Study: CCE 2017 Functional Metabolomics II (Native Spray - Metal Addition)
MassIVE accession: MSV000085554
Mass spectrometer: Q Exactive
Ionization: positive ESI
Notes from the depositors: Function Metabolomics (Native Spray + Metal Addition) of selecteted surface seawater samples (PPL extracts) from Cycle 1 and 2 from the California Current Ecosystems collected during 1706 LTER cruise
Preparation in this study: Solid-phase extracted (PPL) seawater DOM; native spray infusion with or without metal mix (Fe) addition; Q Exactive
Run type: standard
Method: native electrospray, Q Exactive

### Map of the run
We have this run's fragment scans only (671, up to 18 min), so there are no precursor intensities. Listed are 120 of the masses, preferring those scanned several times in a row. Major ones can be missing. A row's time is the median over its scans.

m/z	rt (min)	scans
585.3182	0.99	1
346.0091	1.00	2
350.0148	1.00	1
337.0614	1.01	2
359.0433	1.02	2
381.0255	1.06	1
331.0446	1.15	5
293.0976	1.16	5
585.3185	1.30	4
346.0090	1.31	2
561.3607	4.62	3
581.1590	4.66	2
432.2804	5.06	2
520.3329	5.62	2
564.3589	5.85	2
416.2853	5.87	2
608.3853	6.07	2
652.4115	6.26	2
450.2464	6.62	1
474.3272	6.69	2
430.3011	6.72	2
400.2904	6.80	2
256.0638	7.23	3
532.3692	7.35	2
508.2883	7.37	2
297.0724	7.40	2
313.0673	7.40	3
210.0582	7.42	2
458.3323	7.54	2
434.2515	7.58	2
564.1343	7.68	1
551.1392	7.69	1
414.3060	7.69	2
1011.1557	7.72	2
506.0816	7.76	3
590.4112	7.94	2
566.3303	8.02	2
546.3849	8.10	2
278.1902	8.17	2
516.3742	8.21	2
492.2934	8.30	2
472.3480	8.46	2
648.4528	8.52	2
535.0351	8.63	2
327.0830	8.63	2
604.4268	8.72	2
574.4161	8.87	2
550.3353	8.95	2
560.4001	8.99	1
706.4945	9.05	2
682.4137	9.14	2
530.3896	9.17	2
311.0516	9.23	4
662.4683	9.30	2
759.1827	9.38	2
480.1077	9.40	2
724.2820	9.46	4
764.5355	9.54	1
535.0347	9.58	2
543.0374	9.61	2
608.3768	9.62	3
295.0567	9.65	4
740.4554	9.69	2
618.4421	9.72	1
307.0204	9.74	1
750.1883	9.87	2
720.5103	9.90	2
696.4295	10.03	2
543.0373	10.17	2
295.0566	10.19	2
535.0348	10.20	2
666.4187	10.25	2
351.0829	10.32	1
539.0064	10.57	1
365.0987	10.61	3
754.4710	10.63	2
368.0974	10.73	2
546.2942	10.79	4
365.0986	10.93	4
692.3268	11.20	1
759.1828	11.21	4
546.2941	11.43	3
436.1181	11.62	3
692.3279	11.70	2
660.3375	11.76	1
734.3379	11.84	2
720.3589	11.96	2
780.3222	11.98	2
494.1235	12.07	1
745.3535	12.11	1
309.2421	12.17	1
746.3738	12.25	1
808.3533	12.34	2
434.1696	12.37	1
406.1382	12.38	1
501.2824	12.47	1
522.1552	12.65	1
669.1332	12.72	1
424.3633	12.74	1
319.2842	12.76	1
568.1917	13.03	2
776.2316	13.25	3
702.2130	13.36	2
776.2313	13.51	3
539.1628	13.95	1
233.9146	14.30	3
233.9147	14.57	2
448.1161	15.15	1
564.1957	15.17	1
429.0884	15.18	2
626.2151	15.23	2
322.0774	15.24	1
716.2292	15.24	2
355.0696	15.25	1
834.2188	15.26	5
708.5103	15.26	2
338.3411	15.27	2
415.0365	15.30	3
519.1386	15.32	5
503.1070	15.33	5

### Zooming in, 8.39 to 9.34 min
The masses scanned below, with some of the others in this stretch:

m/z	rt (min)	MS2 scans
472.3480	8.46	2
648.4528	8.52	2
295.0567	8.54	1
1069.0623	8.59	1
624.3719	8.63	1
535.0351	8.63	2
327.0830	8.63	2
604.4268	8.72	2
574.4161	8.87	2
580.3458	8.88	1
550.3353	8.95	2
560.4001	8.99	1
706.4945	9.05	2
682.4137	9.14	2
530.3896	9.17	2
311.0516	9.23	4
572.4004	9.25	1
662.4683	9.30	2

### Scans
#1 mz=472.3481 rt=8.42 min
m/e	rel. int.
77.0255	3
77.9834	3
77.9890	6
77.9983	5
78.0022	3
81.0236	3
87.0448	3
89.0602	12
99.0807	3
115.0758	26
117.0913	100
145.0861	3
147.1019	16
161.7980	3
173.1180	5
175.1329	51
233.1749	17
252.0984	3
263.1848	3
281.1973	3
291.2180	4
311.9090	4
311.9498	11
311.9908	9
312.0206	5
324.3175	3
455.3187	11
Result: Ion C22H50NO9+, likely [M+NH4]+ of C22H46O9; structure open. (p = 0.96). Likely class: Organooxygen compounds.
Structure candidates for C22H46O9 [M+NH4]+, most likely first: 0.09 CC(CO)OCC(C)OCC(C)OCC(C)OCC(C)OCC(C)OCCOCCO (in silico); 0.04 COCC(O)COC(C)COC(C)COC(C)COC(C)COC(C)COC(C)CO; 0.87 other
Fragment ions: m/z 89.0602 C4H9O2+; m/z 115.0758 C6H11O2+; m/z 117.0913 C6H13O2+; m/z 147.1019 C7H15O3+; m/z 173.1180 C9H17O3+; m/z 175.1329 C9H19O3+; m/z 233.1749 C12H25O4+

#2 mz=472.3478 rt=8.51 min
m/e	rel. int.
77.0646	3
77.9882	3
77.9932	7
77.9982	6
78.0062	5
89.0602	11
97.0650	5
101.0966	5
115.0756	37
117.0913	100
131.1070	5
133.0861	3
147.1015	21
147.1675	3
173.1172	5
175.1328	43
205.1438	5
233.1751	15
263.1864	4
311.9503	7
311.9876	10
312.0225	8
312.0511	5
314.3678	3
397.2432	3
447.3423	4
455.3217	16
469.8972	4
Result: Ion C22H50NO9+, likely [M+NH4]+ of C22H46O9; structure open. (p = 0.95).
Structure candidates for C22H46O9 [M+NH4]+, most likely first: 0.09 CC(CO)OCC(C)OCC(C)OCC(C)OCC(C)OCC(C)OCCOCCO (in silico); 0.04 COCC(O)COC(C)COC(C)COC(C)COC(C)COC(C)COC(C)CO; 0.87 other
Fragment ions: m/z 89.0602 C4H9O2+; m/z 97.0650 C6H9O+; m/z 101.0966 C6H13O+; m/z 115.0756 C6H11O2+; m/z 117.0913 C6H13O2+; m/z 131.1070 C7H15O2+; m/z 147.1015 C7H15O3+; m/z 173.1172 C9H17O3+; m/z 175.1328 C9H19O3+; m/z 205.1438 C10H21O4+; m/z 233.1751 C12H25O4+; m/z 455.3217 C22H47O9+ (loss of NH3)

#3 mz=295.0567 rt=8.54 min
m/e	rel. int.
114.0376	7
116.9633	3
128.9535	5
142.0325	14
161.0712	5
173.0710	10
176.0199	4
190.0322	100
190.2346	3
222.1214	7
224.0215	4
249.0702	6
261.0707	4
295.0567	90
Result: The ion is C13H15N2O2S2+. May be an in-source fragment. (p = 0.99).
Fragment ions: m/z 114.0376 C5H8NS+; m/z 142.0325 C6H8NOS+; m/z 161.0712 C9H9N2O+; m/z 173.0710 C10H9N2O+; m/z 176.0199 C6H10NOS2+; m/z 190.0322 C10H8NOS+; m/z 224.0215 C10H10NOS2+ (loss of C3H5NO); m/z 249.0702 C12H13N2O2S+ (loss of CH2S); m/z 261.0707 C13H13N2O2S+ (loss of H2S); m/z 295.0567 precursor

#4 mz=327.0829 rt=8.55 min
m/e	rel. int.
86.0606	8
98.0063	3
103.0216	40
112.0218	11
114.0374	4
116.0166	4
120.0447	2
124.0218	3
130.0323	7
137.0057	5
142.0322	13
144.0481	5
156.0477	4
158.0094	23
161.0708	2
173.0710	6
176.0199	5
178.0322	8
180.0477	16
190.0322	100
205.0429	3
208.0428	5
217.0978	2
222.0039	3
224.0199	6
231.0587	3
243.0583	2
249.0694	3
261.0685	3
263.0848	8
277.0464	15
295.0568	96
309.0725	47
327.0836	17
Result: Ion C14H19N2O3S2+, likely [M+H]+ of C14H18N2O3S2; structure open. (p = 1.00).
Structure candidates for C14H18N2O3S2 [M+H]+, most likely first: 0.20 COC(O)C1CSC(C2CSC(c3ccccc3O)=N2)N1 (in silico); 0.80 other
Fragment ions: m/z 86.0606 C4H8NO+; m/z 103.0216 C4H7OS+; m/z 112.0218 C5H6NS+; m/z 114.0374 C5H8NS+; m/z 130.0323 C5H8NOS+; m/z 137.0057 C7H5OS+; m/z 142.0322 C6H8NOS+; m/z 144.0481 C6H10NOS+; m/z 158.0094 C6H8NS2+; m/z 173.0710 C10H9N2O+; m/z 176.0199 C6H10NOS2+; m/z 178.0322 C9H8NOS+; m/z 180.0477 C9H10NOS+; m/z 190.0322 C10H8NOS+; m/z 208.0428 C10H10NO2S+; m/z 224.0199 C10H10NOS2+; m/z 263.0848 C13H15N2O2S+ (loss of CH4OS); m/z 277.0464 C13H13N2OS2+; m/z 295.0568 C13H15N2O2S2+ (loss of CH4O); m/z 309.0725 C14H17N2O2S2+ (loss of H2O); m/z 327.0836 precursor

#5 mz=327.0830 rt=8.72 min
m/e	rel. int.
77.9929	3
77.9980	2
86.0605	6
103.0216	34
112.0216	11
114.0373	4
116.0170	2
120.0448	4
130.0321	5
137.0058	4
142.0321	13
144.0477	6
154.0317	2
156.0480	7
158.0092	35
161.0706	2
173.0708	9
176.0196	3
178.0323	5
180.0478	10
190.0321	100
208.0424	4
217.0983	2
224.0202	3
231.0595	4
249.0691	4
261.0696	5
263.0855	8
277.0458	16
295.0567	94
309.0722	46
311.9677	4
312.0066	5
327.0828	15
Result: Ion C14H19N2O3S2+, likely [M+H]+ of C14H18N2O3S2; structure open. (p = 1.00).
Structure candidates for C14H18N2O3S2 [M+H]+, most likely first: 0.20 COC(O)C1CSC(C2CSC(c3ccccc3O)=N2)N1 (in silico); 0.80 other
Fragment ions: m/z 86.0605 C4H8NO+; m/z 103.0216 C4H7OS+; m/z 112.0216 C5H6NS+; m/z 114.0373 C5H8NS+; m/z 130.0321 C5H8NOS+; m/z 142.0321 C6H8NOS+; m/z 144.0477 C6H10NOS+; m/z 156.0480 C7H10NOS+; m/z 158.0092 C6H8NS2+; m/z 173.0708 C10H9N2O+; m/z 178.0323 C9H8NOS+; m/z 180.0478 C9H10NOS+; m/z 190.0321 C10H8NOS+; m/z 249.0691 C12H13N2O2S+ (loss of C2H6OS); m/z 261.0696 C13H13N2O2S+; m/z 263.0855 C13H15N2O2S+ (loss of CH4OS); m/z 295.0567 C13H15N2O2S2+ (loss of CH4O); m/z 309.0722 C14H17N2O2S2+ (loss of H2O); m/z 327.0828 precursor

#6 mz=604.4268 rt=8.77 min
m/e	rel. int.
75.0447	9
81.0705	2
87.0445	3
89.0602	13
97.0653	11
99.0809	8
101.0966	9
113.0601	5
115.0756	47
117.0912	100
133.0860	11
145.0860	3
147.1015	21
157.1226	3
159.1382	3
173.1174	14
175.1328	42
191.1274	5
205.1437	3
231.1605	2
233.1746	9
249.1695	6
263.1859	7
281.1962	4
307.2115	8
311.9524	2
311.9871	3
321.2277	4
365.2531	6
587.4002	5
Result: Ion C28H62NO12+, likely [M+NH4]+ of C28H58O12; structure open. (p = 0.90).
Fragment ions: m/z 75.0447 C3H7O2+; m/z 89.0602 C4H9O2+; m/z 97.0653 C6H9O+; m/z 99.0809 C6H11O+; m/z 101.0966 C6H13O+; m/z 113.0601 C6H9O2+; m/z 115.0756 C6H11O2+; m/z 117.0912 C6H13O2+; m/z 133.0860 C6H13O3+; m/z 147.1015 C7H15O3+; m/z 173.1174 C9H17O3+; m/z 175.1328 C9H19O3+; m/z 233.1746 C12H25O4+; m/z 249.1695 C12H25O5+; m/z 263.1859 C13H27O5+; m/z 281.1962 C13H29O6+; m/z 307.2115 C15H31O6+; m/z 587.4002 C28H59O12+ (loss of NH3)

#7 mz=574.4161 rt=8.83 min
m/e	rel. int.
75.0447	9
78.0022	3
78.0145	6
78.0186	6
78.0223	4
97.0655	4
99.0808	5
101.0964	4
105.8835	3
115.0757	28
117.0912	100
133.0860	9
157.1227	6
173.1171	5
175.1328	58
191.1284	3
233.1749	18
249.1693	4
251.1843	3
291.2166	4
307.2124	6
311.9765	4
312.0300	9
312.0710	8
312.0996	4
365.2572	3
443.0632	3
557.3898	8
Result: Ion C27H60NO11+, likely [M+NH4]+ of C27H56O11; structure open. (p = 0.91).
Fragment ions: m/z 75.0447 C3H7O2+; m/z 99.0808 C6H11O+; m/z 101.0964 C6H13O+; m/z 115.0757 C6H11O2+; m/z 117.0912 C6H13O2+; m/z 133.0860 C6H13O3+; m/z 157.1227 C9H17O2+; m/z 173.1171 C9H17O3+; m/z 175.1328 C9H19O3+; m/z 233.1749 C12H25O4+; m/z 249.1693 C12H25O5+; m/z 291.2166 C15H31O5+; m/z 307.2124 C15H31O6+; m/z 557.3898 C27H57O11+ (loss of NH3)

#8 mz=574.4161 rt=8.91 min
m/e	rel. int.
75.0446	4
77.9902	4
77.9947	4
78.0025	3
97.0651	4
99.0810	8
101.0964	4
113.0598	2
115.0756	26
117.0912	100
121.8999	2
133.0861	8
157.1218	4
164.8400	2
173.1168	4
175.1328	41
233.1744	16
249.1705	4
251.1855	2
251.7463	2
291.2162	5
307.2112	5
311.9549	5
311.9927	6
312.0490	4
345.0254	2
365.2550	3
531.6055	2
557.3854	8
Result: Ion C27H60NO11+, likely [M+NH4]+ of C27H56O11; structure open. (p = 0.91).
Fragment ions: m/z 97.0651 C6H9O+; m/z 99.0810 C6H11O+; m/z 101.0964 C6H13O+; m/z 115.0756 C6H11O2+; m/z 117.0912 C6H13O2+; m/z 133.0861 C6H13O3+; m/z 173.1168 C9H17O3+; m/z 175.1328 C9H19O3+; m/z 233.1744 C12H25O4+; m/z 291.2162 C15H31O5+; m/z 307.2112 C15H31O6+

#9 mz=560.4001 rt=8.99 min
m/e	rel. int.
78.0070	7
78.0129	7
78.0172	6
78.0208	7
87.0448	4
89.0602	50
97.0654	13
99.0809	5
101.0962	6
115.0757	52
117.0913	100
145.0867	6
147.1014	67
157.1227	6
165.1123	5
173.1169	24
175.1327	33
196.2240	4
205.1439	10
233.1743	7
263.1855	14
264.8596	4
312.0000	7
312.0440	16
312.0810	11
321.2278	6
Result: Ion C26H58NO11+, likely [M+NH4]+ of C26H54O11; structure open. (p = 0.96).
Fragment ions: m/z 87.0448 C4H7O2+; m/z 89.0602 C4H9O2+; m/z 97.0654 C6H9O+; m/z 99.0809 C6H11O+; m/z 101.0962 C6H13O+; m/z 115.0757 C6H11O2+; m/z 117.0913 C6H13O2+; m/z 145.0867 C7H13O3+; m/z 147.1014 C7H15O3+; m/z 157.1227 C9H17O2+; m/z 165.1123 C7H17O4+; m/z 173.1169 C9H17O3+; m/z 175.1327 C9H19O3+; m/z 205.1439 C10H21O4+; m/z 233.1743 C12H25O4+; m/z 263.1855 C13H27O5+

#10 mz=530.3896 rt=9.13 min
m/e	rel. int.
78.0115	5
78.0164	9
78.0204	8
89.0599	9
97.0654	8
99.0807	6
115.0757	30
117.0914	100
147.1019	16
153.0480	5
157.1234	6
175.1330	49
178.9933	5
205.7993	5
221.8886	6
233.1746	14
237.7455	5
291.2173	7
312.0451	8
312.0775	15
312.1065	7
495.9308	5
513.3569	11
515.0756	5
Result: Ion C25H56NO10+, likely [M+NH4]+ of C25H52O10; structure open. (p = 0.94).
Structure candidates for C25H52O10 [M+NH4]+, most likely first: 0.13 CC(CO)OCC(C)OCC(C)OCC(C)OCC(C)OCC(C)OCC(C)OCCOCCO (in silico); 0.09 COCC(O)COC(C)COC(C)COC(C)COC(C)COC(C)COC(C)COC(C)CO; 0.04 CCOCCOCC(O)COC(C)COC(C)COC(C)COC(C)COC(C)COC(C)CO; 0.74 other
Fragment ions: m/z 89.0599 C4H9O2+; m/z 97.0654 C6H9O+; m/z 99.0807 C6H11O+; m/z 115.0757 C6H11O2+; m/z 117.0914 C6H13O2+; m/z 147.1019 C7H15O3+; m/z 157.1234 C9H17O2+; m/z 175.1330 C9H19O3+; m/z 233.1746 C12H25O4+; m/z 291.2173 C15H31O5+

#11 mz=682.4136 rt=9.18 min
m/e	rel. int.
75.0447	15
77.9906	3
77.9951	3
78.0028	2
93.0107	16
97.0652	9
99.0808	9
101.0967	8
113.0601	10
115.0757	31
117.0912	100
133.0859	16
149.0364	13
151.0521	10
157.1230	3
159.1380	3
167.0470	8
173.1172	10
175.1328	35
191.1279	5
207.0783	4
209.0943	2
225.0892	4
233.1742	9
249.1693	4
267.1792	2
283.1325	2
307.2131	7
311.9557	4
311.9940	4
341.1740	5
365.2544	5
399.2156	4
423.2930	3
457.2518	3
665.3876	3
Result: Small ions: 117.0912 C6H13O2+, 115.0757 C6H11O2+, 113.0601 C6H9O2+, 101.0967 C6H13O+, 99.0808 C6H11O+, 97.0652 C6H9O+, 75.0447 C3H7O2+.

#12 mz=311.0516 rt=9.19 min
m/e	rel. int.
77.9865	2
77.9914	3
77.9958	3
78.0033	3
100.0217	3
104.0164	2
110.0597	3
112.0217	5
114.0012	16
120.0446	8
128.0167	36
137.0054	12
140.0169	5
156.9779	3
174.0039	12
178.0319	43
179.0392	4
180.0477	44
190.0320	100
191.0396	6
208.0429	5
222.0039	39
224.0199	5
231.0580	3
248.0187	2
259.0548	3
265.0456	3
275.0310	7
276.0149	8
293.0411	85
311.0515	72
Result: [M+H]+ of C13H14N2O3S2; best candidate, uncertain: O=C(O)C1CSC(C2CSC(c3ccccc3O)=N2)N1. (p = 0.69).
Structure candidates for C13H14N2O3S2 [M+H]+, most likely first: 0.69 O=C(O)C1CSC(C2CSC(c3ccccc3O)=N2)N1; 0.31 other
Fragment ions: m/z 112.0217 C5H6NS+; m/z 114.0012 C4H4NOS+; m/z 120.0446 C7H6NO+; m/z 128.0167 C5H6NOS+; m/z 137.0054 C7H5OS+; m/z 140.0169 C6H6NOS+; m/z 174.0039 C6H8NOS2+; m/z 178.0319 C9H8NOS+; m/z 180.0477 C9H10NOS+; m/z 190.0320 C10H8NOS+; m/z 208.0429 C10H10NO2S+; m/z 222.0039 C10H8NOS2+ (loss of C3H7NO2); m/z 224.0199 C10H10NOS2+ (loss of C3H5NO2); m/z 275.0310 C13H11N2OS2+ (loss of 2 H2O); m/z 276.0149 C13H10NO2S2+ (loss of H2O + NH3); m/z 293.0411 C13H13N2O2S2+ (loss of H2O); m/z 311.0515 precursor

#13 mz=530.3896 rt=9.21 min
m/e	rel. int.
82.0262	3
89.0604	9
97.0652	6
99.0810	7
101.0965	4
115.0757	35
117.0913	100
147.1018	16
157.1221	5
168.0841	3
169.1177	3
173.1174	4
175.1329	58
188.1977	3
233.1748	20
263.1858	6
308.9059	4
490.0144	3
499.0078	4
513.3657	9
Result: Ion C25H56NO10+, likely [M+NH4]+ of C25H52O10; structure open. (p = 0.97).
Structure candidates for C25H52O10 [M+NH4]+, most likely first: 0.13 CC(CO)OCC(C)OCC(C)OCC(C)OCC(C)OCC(C)OCC(C)OCCOCCO (in silico); 0.09 COCC(O)COC(C)COC(C)COC(C)COC(C)COC(C)COC(C)COC(C)CO; 0.04 CCOCCOCC(O)COC(C)COC(C)COC(C)COC(C)COC(C)COC(C)CO; 0.74 other
Fragment ions: m/z 89.0604 C4H9O2+; m/z 97.0652 C6H9O+; m/z 99.0810 C6H11O+; m/z 101.0965 C6H13O+; m/z 115.0757 C6H11O2+; m/z 117.0913 C6H13O2+; m/z 147.1018 C7H15O3+; m/z 157.1221 C9H17O2+; m/z 173.1174 C9H17O3+; m/z 175.1329 C9H19O3+; m/z 233.1748 C12H25O4+; m/z 263.1858 C13H27O5+; m/z 513.3657 C25H53O10+ (loss of NH3)

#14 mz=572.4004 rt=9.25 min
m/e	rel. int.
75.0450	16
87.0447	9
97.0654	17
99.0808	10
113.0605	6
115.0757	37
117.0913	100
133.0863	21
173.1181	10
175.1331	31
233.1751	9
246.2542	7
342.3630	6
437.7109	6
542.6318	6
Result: Ion C27H58NO11+, likely [M+NH4]+ of C27H54O11; structure open. (p = 0.97).
Fragment ions: m/z 75.0450 C3H7O2+; m/z 87.0447 C4H7O2+; m/z 97.0654 C6H9O+; m/z 99.0808 C6H11O+; m/z 113.0605 C6H9O2+; m/z 115.0757 C6H11O2+; m/z 117.0913 C6H13O2+; m/z 133.0863 C6H13O3+; m/z 173.1181 C9H17O3+; m/z 175.1331 C9H19O3+; m/z 233.1751 C12H25O4+

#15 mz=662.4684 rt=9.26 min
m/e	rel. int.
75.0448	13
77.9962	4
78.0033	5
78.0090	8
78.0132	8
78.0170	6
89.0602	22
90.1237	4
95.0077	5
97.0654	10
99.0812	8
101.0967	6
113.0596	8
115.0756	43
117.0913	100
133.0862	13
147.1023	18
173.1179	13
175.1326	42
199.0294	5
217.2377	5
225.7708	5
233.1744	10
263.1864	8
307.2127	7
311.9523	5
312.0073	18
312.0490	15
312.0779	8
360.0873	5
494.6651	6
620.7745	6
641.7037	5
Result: Ion C31H68NO13+, likely [M+NH4]+ of C31H64O13; structure open. (p = 0.79).
Fragment ions: m/z 75.0448 C3H7O2+; m/z 89.0602 C4H9O2+; m/z 97.0654 C6H9O+; m/z 99.0812 C6H11O+; m/z 101.0967 C6H13O+; m/z 113.0596 C6H9O2+; m/z 115.0756 C6H11O2+; m/z 117.0913 C6H13O2+; m/z 133.0862 C6H13O3+; m/z 147.1023 C7H15O3+; m/z 173.1179 C9H17O3+; m/z 175.1326 C9H19O3+; m/z 233.1744 C12H25O4+; m/z 263.1864 C13H27O5+; m/z 307.2127 C15H31O6+

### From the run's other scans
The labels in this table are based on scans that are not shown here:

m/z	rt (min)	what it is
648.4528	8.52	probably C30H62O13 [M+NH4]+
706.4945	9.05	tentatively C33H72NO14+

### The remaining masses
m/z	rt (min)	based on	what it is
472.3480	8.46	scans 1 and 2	probably C22H46O9 [M+NH4]+
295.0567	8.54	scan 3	C13H15N2O2S2+
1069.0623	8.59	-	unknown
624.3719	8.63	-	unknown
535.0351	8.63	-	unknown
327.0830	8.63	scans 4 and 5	probably C14H18N2O3S2 [M+H]+
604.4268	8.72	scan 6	probably C28H58O12 [M+NH4]+
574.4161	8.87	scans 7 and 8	probably C27H56O11 [M+NH4]+
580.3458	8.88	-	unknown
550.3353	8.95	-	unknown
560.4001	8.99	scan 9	probably C26H54O11 [M+NH4]+
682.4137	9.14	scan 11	unknown
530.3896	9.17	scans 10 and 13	probably C25H52O10 [M+NH4]+
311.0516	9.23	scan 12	tentatively O=C(O)C1CSC(C2CSC(c3ccccc3O)=N2)N1, C13H14N2O3S2 [M+H]+
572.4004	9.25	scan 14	probably C27H54O11 [M+NH4]+
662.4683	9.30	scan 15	probably C31H64O13 [M+NH4]+